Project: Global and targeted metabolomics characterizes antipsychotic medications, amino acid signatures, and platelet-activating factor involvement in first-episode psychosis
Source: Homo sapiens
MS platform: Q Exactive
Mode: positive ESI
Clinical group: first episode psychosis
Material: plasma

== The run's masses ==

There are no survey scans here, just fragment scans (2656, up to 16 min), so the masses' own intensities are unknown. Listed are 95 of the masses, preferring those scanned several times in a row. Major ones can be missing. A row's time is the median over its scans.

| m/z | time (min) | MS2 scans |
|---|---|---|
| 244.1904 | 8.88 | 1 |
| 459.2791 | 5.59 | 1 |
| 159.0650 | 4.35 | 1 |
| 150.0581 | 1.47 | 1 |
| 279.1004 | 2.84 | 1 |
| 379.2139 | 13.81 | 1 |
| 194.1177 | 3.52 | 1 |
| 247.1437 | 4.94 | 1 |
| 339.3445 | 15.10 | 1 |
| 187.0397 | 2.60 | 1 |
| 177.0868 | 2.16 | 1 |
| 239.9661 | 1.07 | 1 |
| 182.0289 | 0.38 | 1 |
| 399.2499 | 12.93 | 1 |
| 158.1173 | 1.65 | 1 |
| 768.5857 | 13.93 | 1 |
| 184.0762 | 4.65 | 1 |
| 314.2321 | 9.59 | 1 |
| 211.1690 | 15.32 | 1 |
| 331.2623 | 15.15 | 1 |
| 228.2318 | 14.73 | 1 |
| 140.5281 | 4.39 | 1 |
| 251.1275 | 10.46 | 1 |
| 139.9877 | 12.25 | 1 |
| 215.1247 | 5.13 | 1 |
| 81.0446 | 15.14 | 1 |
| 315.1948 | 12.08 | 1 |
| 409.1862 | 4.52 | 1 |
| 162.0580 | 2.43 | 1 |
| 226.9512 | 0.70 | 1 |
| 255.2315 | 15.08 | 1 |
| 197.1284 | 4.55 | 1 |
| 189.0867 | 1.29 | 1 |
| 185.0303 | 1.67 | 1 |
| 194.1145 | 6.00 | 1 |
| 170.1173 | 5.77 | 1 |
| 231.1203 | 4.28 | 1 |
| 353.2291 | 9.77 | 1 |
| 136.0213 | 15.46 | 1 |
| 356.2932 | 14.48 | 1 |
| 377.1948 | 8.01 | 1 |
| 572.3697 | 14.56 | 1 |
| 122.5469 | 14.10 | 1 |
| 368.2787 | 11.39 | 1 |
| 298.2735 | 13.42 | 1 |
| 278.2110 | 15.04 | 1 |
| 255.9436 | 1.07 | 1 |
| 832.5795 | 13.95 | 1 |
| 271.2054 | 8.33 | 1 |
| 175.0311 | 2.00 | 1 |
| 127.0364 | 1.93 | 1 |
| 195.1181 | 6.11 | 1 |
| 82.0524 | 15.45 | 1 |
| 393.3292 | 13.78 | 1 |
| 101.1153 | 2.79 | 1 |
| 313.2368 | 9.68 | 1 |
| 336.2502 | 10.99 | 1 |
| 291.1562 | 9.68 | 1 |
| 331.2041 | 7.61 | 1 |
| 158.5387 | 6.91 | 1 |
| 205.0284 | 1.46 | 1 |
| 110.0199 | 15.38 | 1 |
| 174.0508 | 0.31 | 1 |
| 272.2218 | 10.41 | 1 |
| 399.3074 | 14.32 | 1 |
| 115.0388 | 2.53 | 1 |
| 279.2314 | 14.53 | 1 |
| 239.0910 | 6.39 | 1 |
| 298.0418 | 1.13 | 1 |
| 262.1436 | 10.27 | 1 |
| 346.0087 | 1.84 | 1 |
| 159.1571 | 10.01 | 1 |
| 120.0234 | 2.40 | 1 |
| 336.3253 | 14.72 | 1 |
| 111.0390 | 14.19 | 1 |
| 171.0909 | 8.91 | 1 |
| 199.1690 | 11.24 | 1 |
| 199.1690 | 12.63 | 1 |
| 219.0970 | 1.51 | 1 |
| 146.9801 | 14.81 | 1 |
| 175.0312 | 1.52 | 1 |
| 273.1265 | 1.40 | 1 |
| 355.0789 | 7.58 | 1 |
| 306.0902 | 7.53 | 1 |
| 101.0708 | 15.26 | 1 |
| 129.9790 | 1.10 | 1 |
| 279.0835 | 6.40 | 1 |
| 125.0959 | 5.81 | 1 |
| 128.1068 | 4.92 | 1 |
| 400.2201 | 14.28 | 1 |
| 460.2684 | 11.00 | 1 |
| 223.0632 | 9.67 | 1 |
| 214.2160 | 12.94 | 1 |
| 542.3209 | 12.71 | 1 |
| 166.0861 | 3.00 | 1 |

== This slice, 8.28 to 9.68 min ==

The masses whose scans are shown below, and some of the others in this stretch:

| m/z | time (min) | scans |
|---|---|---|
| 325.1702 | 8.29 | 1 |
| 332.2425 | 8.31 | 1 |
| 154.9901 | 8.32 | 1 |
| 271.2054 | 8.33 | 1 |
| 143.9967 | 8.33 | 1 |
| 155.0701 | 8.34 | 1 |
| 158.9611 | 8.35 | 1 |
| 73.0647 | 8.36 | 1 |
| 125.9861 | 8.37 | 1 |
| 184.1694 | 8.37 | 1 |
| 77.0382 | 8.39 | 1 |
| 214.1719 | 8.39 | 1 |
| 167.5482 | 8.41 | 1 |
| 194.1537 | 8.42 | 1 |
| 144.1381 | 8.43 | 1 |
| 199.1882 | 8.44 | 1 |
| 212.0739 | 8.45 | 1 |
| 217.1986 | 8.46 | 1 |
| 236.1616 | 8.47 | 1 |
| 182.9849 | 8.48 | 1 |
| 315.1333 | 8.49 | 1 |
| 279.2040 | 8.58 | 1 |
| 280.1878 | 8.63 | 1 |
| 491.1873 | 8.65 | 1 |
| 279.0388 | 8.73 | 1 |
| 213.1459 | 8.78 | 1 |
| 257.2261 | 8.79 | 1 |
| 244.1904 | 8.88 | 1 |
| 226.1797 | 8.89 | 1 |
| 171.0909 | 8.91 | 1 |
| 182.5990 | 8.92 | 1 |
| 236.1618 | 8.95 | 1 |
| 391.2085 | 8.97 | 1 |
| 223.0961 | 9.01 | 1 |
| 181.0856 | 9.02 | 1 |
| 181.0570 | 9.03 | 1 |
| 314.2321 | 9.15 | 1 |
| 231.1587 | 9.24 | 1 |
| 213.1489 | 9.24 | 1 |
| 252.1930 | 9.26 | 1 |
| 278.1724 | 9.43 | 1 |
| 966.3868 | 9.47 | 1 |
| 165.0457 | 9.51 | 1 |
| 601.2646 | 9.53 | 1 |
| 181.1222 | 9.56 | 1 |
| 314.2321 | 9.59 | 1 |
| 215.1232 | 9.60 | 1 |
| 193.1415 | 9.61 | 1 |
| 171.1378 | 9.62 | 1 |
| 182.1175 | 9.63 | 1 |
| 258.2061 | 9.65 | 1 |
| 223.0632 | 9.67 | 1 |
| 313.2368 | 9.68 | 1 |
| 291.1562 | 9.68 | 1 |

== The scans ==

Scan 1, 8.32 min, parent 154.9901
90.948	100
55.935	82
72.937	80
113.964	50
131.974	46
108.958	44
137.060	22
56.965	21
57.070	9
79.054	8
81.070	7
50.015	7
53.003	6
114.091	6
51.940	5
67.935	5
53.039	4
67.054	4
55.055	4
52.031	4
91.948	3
Likely inorganic or metal-containing ion. (p = 0.80)

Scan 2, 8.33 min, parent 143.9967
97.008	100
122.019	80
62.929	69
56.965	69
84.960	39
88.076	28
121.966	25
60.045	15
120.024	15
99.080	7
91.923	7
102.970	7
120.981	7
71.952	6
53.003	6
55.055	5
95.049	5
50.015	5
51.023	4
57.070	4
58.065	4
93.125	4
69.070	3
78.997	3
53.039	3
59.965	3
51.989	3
Likely inorganic or metal-containing ion. This scan alone may not settle the call. (p = 0.78)

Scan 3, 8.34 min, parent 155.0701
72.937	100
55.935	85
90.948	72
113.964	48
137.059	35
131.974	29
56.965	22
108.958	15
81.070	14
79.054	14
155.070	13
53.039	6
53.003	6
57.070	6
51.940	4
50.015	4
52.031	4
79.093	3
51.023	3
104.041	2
Ion formula probably C8H11O3+. This spectrum alone may not be enough to confirm it. Some main peaks are unassigned, so the spectrum may be mixed.

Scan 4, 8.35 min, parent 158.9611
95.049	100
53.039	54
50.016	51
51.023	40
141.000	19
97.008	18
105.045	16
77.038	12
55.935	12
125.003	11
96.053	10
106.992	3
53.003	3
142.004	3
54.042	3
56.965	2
Not annotated.

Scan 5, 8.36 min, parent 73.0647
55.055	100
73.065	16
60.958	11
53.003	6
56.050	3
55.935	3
C4H9O+; most likely C4H8O as [M+H]+. No structure assigned. (p = 0.97). Likely class: Organooxygen compounds.
Candidates for C4H8O [M+H]+, with the chance of each: 0.17 2-methylpropanal, CC(C)C=O; 0.07 3-Buten-1-ol, C=CCCO; 0.06 Cyclobutanol, OC1CCC1; 0.06 Butanone, CCC(C)=O; 0.64 none of these
Peak formulas, by exact mass: m/z 55.055 C4H7+ loss of H2O; m/z 73.065 C4H9O+ (precursor)

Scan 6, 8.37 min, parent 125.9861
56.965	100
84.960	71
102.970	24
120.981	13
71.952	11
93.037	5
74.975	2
Likely inorganic or metal-containing ion. (p = 0.80)

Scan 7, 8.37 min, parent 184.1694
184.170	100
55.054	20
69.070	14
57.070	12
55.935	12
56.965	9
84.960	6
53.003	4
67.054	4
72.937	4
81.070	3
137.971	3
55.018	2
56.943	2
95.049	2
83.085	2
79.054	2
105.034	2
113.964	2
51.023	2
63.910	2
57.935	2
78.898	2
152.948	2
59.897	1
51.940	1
Ion formula probably C11H22NO+. (p = 0.87).
Peak formulas, by exact mass: m/z 51.023 C4H3+; m/z 53.003 C3HO+; m/z 55.018 C3H3O+; m/z 55.054 C4H7+; m/z 57.070 C4H9+; m/z 67.054 C5H7+; m/z 69.070 C5H9+; m/z 79.054 C6H7+; m/z 81.070 C6H9+; m/z 83.085 C6H11+; m/z 95.049 C6H7O+; m/z 184.170 C11H22NO+ (precursor)

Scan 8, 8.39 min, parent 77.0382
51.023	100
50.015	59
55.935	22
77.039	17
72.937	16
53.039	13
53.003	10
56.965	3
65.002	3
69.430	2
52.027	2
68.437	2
Ion formula probably C6H5+. (p = 0.67).
Peak formulas, by exact mass: m/z 50.015 C4H2+•; m/z 51.023 C4H3+ loss of C2H2; m/z 77.039 C6H5+ (precursor)

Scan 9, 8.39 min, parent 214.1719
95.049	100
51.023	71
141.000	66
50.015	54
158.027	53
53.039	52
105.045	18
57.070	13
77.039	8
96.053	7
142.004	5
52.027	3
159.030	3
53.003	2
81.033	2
Unknown.

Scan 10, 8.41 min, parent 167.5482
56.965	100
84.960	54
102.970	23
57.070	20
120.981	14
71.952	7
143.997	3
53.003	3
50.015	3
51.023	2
Likely inorganic or metal-containing ion. (p = 0.80)

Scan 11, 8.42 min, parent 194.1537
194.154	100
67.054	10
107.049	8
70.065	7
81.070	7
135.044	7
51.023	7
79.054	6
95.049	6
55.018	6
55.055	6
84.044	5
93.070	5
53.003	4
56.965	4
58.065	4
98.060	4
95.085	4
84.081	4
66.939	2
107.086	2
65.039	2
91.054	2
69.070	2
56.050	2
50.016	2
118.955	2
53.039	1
Ion formula probably C12H20NO+. (p = 0.75).
Peak formulas, by exact mass: m/z 50.016 C4H2+•; m/z 51.023 C4H3+; m/z 53.003 C3HO+; m/z 53.039 C4H5+; m/z 55.018 C3H3O+; m/z 55.055 C4H7+; m/z 56.050 C3H6N+; m/z 58.065 C3H8N+; m/z 65.039 C5H5+; m/z 67.054 C5H7+; m/z 69.070 C5H9+; m/z 70.065 C4H8N+; m/z 79.054 C6H7+; m/z 81.070 C6H9+; m/z 84.044 C4H6NO+; m/z 84.081 C5H10N+; m/z 91.054 C7H7+; m/z 93.070 C7H9+; m/z 95.049 C6H7O+ loss of C6H13N; m/z 95.085 C7H11+ loss of C5H9NO; m/z 98.060 C5H8NO+ loss of C7H12; m/z 107.049 C7H7O+ loss of C5H13N; m/z 107.086 C8H11+ loss of C4H9NO; m/z 194.154 C12H20NO+ (precursor)

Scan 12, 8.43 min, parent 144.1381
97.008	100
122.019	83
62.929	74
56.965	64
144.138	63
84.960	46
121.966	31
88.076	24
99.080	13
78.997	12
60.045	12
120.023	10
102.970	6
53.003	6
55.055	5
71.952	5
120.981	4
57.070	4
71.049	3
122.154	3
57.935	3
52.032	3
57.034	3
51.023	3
C8H18NO+; most likely C8H17NO as [M+H]+. No structure assigned. Some main peaks are unassigned, so the spectrum may be mixed.

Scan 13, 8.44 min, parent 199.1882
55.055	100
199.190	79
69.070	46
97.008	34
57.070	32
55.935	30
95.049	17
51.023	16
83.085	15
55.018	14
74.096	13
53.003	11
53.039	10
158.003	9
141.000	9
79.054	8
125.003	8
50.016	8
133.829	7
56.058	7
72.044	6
C12H24NO+; most likely C12H23NO as [M+H]+. No structure assigned. The selected precursor is its M+1 isotope peak. (p = 0.92)

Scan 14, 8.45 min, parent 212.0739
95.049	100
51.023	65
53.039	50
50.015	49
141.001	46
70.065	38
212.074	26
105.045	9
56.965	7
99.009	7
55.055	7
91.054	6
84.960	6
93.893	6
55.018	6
Ion formula probably C10H14NO2S+. (p = 0.54).
Candidates for C10H13NO2S [M+H]+, with the chance of each: 0.44 1-(benzenesulfonyl)pyrrolidine, O=S(=O)(c1ccccc1)N1CCCC1; 0.56 none of these
Peak formulas, by exact mass: m/z 50.015 C4H2+•; m/z 51.023 C4H3+; m/z 53.039 C4H5+; m/z 55.018 C3H3O+; m/z 55.055 C4H7+; m/z 70.065 C4H8N+; m/z 91.054 C7H7+; m/z 95.049 C6H7O+; m/z 141.001 C6H5O2S+ loss of C4H9N; m/z 212.074 C10H14NO2S+ (precursor)

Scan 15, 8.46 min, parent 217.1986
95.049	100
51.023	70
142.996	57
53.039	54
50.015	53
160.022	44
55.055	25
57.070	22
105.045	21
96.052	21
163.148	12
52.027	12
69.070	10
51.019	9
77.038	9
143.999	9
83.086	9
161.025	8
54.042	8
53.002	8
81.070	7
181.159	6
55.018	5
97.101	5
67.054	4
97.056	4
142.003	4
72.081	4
Small ions: 57.070 C4H9+.

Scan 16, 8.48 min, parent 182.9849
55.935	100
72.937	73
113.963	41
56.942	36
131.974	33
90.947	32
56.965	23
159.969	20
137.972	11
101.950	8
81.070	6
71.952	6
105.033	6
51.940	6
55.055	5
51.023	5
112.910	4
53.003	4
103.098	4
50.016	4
Likely inorganic or metal-containing ion. (p = 0.80)

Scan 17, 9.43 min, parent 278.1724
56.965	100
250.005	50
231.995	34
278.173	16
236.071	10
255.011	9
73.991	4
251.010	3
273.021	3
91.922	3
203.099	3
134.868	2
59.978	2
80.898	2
Ion formula C14H25NNaO3+; adduct and structure open. This ion alone may not settle the call. Some main peaks are unassigned, so the spectrum may be mixed.

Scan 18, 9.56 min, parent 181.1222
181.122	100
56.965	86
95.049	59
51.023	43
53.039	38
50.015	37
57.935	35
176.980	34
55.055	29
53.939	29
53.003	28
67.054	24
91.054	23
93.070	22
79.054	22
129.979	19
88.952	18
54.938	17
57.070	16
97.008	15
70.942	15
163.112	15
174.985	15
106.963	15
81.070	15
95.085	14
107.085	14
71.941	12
Ion formula C11H17O2+; adduct and structure open. (p = 1.00).
Peak formulas, by exact mass: m/z 50.015 C4H2+•; m/z 51.023 C4H3+; m/z 53.003 C3HO+; m/z 53.039 C4H5+; m/z 55.055 C4H7+; m/z 57.070 C4H9+; m/z 67.054 C5H7+; m/z 79.054 C6H7+; m/z 81.070 C6H9+; m/z 91.054 C7H7+ loss of C4H10O2; m/z 93.070 C7H9+ loss of C4H8O2; m/z 95.049 C6H7O+ loss of C5H10O; m/z 95.085 C7H11+ loss of C4H6O2; m/z 107.085 C8H11+ loss of C3H6O2; m/z 163.112 C11H15O+ loss of H2O; m/z 181.122 C11H17O2+ (precursor)

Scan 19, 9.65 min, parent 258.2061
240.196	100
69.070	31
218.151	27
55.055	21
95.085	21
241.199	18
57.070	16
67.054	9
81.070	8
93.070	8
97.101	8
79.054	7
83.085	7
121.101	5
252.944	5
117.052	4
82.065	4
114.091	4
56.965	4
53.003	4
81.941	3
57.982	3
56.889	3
C14H28NO3+; most likely C14H27NO3 as [M+H]+. No structure assigned. (p = 0.88).
Candidates for C14H27NO3 [M+H]+, with the chance of each: 0.16 14-amino-14-oxotetradecanoic acid, NC(=O)CCCCCCCCCCCCC(=O)O (in silico); 0.84 none of these
Peak formulas, by exact mass: m/z 55.055 C4H7+; m/z 57.070 C4H9+; m/z 67.054 C5H7+; m/z 69.070 C5H9+; m/z 79.054 C6H7+; m/z 81.070 C6H9+; m/z 82.065 C5H8N+; m/z 83.085 C6H11+; m/z 93.070 C7H9+; m/z 95.085 C7H11+; m/z 97.101 C7H13+; m/z 114.091 C6H12NO+; m/z 121.101 C9H13+; m/z 240.196 C14H26NO2+ loss of H2O

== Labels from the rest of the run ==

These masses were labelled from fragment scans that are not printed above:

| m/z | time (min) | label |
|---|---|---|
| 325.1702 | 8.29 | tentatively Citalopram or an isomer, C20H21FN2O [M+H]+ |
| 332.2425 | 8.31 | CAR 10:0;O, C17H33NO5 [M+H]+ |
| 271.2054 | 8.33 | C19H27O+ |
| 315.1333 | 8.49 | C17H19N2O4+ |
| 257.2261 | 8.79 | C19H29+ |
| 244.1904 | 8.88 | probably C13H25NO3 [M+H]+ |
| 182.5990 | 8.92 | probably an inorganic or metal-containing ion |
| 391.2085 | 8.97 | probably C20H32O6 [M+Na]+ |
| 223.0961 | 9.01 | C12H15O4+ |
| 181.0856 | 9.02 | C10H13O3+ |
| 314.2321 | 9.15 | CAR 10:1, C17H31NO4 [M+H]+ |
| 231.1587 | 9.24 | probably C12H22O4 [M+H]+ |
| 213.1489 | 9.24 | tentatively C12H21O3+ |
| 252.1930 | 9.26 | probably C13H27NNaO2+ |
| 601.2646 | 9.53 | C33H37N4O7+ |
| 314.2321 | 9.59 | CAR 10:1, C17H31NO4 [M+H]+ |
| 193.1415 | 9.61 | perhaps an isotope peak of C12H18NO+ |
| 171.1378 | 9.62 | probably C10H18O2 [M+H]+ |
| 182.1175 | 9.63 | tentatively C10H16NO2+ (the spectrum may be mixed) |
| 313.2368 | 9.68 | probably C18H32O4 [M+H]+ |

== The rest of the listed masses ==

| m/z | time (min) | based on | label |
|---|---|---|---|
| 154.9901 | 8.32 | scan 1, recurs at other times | probably an inorganic or metal-containing ion (perhaps background, or a peak's tail) |
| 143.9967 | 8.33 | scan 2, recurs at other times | probably an inorganic or metal-containing ion (perhaps background, or a peak's tail) |
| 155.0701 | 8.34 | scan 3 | tentatively C8H11O3+ (the spectrum may be mixed) |
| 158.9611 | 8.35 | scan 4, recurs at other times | not assigned (perhaps background, or a peak's tail) |
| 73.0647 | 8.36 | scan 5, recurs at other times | probably C4H8O [M+H]+ (perhaps background, or a peak's tail) |
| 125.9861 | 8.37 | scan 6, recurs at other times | probably an inorganic or metal-containing ion (perhaps background, or a peak's tail) |
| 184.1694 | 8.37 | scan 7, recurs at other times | tentatively C11H22NO+ (perhaps background, or a peak's tail) |
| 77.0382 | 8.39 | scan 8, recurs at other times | tentatively C6H5+ (perhaps background, or a peak's tail) |
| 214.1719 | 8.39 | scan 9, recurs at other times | not assigned (perhaps background, or a peak's tail) |
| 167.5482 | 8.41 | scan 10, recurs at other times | probably an inorganic or metal-containing ion (perhaps background, or a peak's tail) |
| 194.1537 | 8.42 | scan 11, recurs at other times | tentatively C12H20NO+ (perhaps background, or a peak's tail) |
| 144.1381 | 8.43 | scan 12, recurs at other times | probably C8H17NO [M+H]+ (the spectrum may be mixed) (perhaps background, or a peak's tail) |
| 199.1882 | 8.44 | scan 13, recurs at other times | perhaps an isotope peak of C12H24NO+ (perhaps background, or a peak's tail) |
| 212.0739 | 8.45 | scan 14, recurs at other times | tentatively C10H14NO2S+ (perhaps background, or a peak's tail) |
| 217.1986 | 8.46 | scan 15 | not assigned |
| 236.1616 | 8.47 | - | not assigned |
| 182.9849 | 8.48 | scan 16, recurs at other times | probably an inorganic or metal-containing ion (perhaps background, or a peak's tail) |
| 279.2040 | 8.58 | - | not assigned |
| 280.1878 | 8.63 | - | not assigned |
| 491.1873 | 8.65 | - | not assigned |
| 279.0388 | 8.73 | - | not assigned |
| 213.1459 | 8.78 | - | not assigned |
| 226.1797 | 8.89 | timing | probably [M+H-H2O]+ of the molecule that gives 244.1904 (C13H25NO3) |
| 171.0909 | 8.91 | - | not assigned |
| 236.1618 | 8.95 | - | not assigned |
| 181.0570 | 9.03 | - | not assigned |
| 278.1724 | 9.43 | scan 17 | probably C14H25NNaO3+ (the spectrum may be mixed) |
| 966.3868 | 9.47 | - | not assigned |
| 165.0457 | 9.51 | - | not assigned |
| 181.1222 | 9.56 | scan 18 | C11H17O2+ |
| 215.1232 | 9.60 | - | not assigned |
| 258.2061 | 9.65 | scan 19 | probably C14H27NO3 [M+H]+ |
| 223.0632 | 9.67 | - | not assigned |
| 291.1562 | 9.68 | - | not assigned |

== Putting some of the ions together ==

- At 8.88 min, 2 masses probably come from one molecule, C13H25NO3: 244.1904 [M+H]+ and 226.1797 [M+H-H2O]+.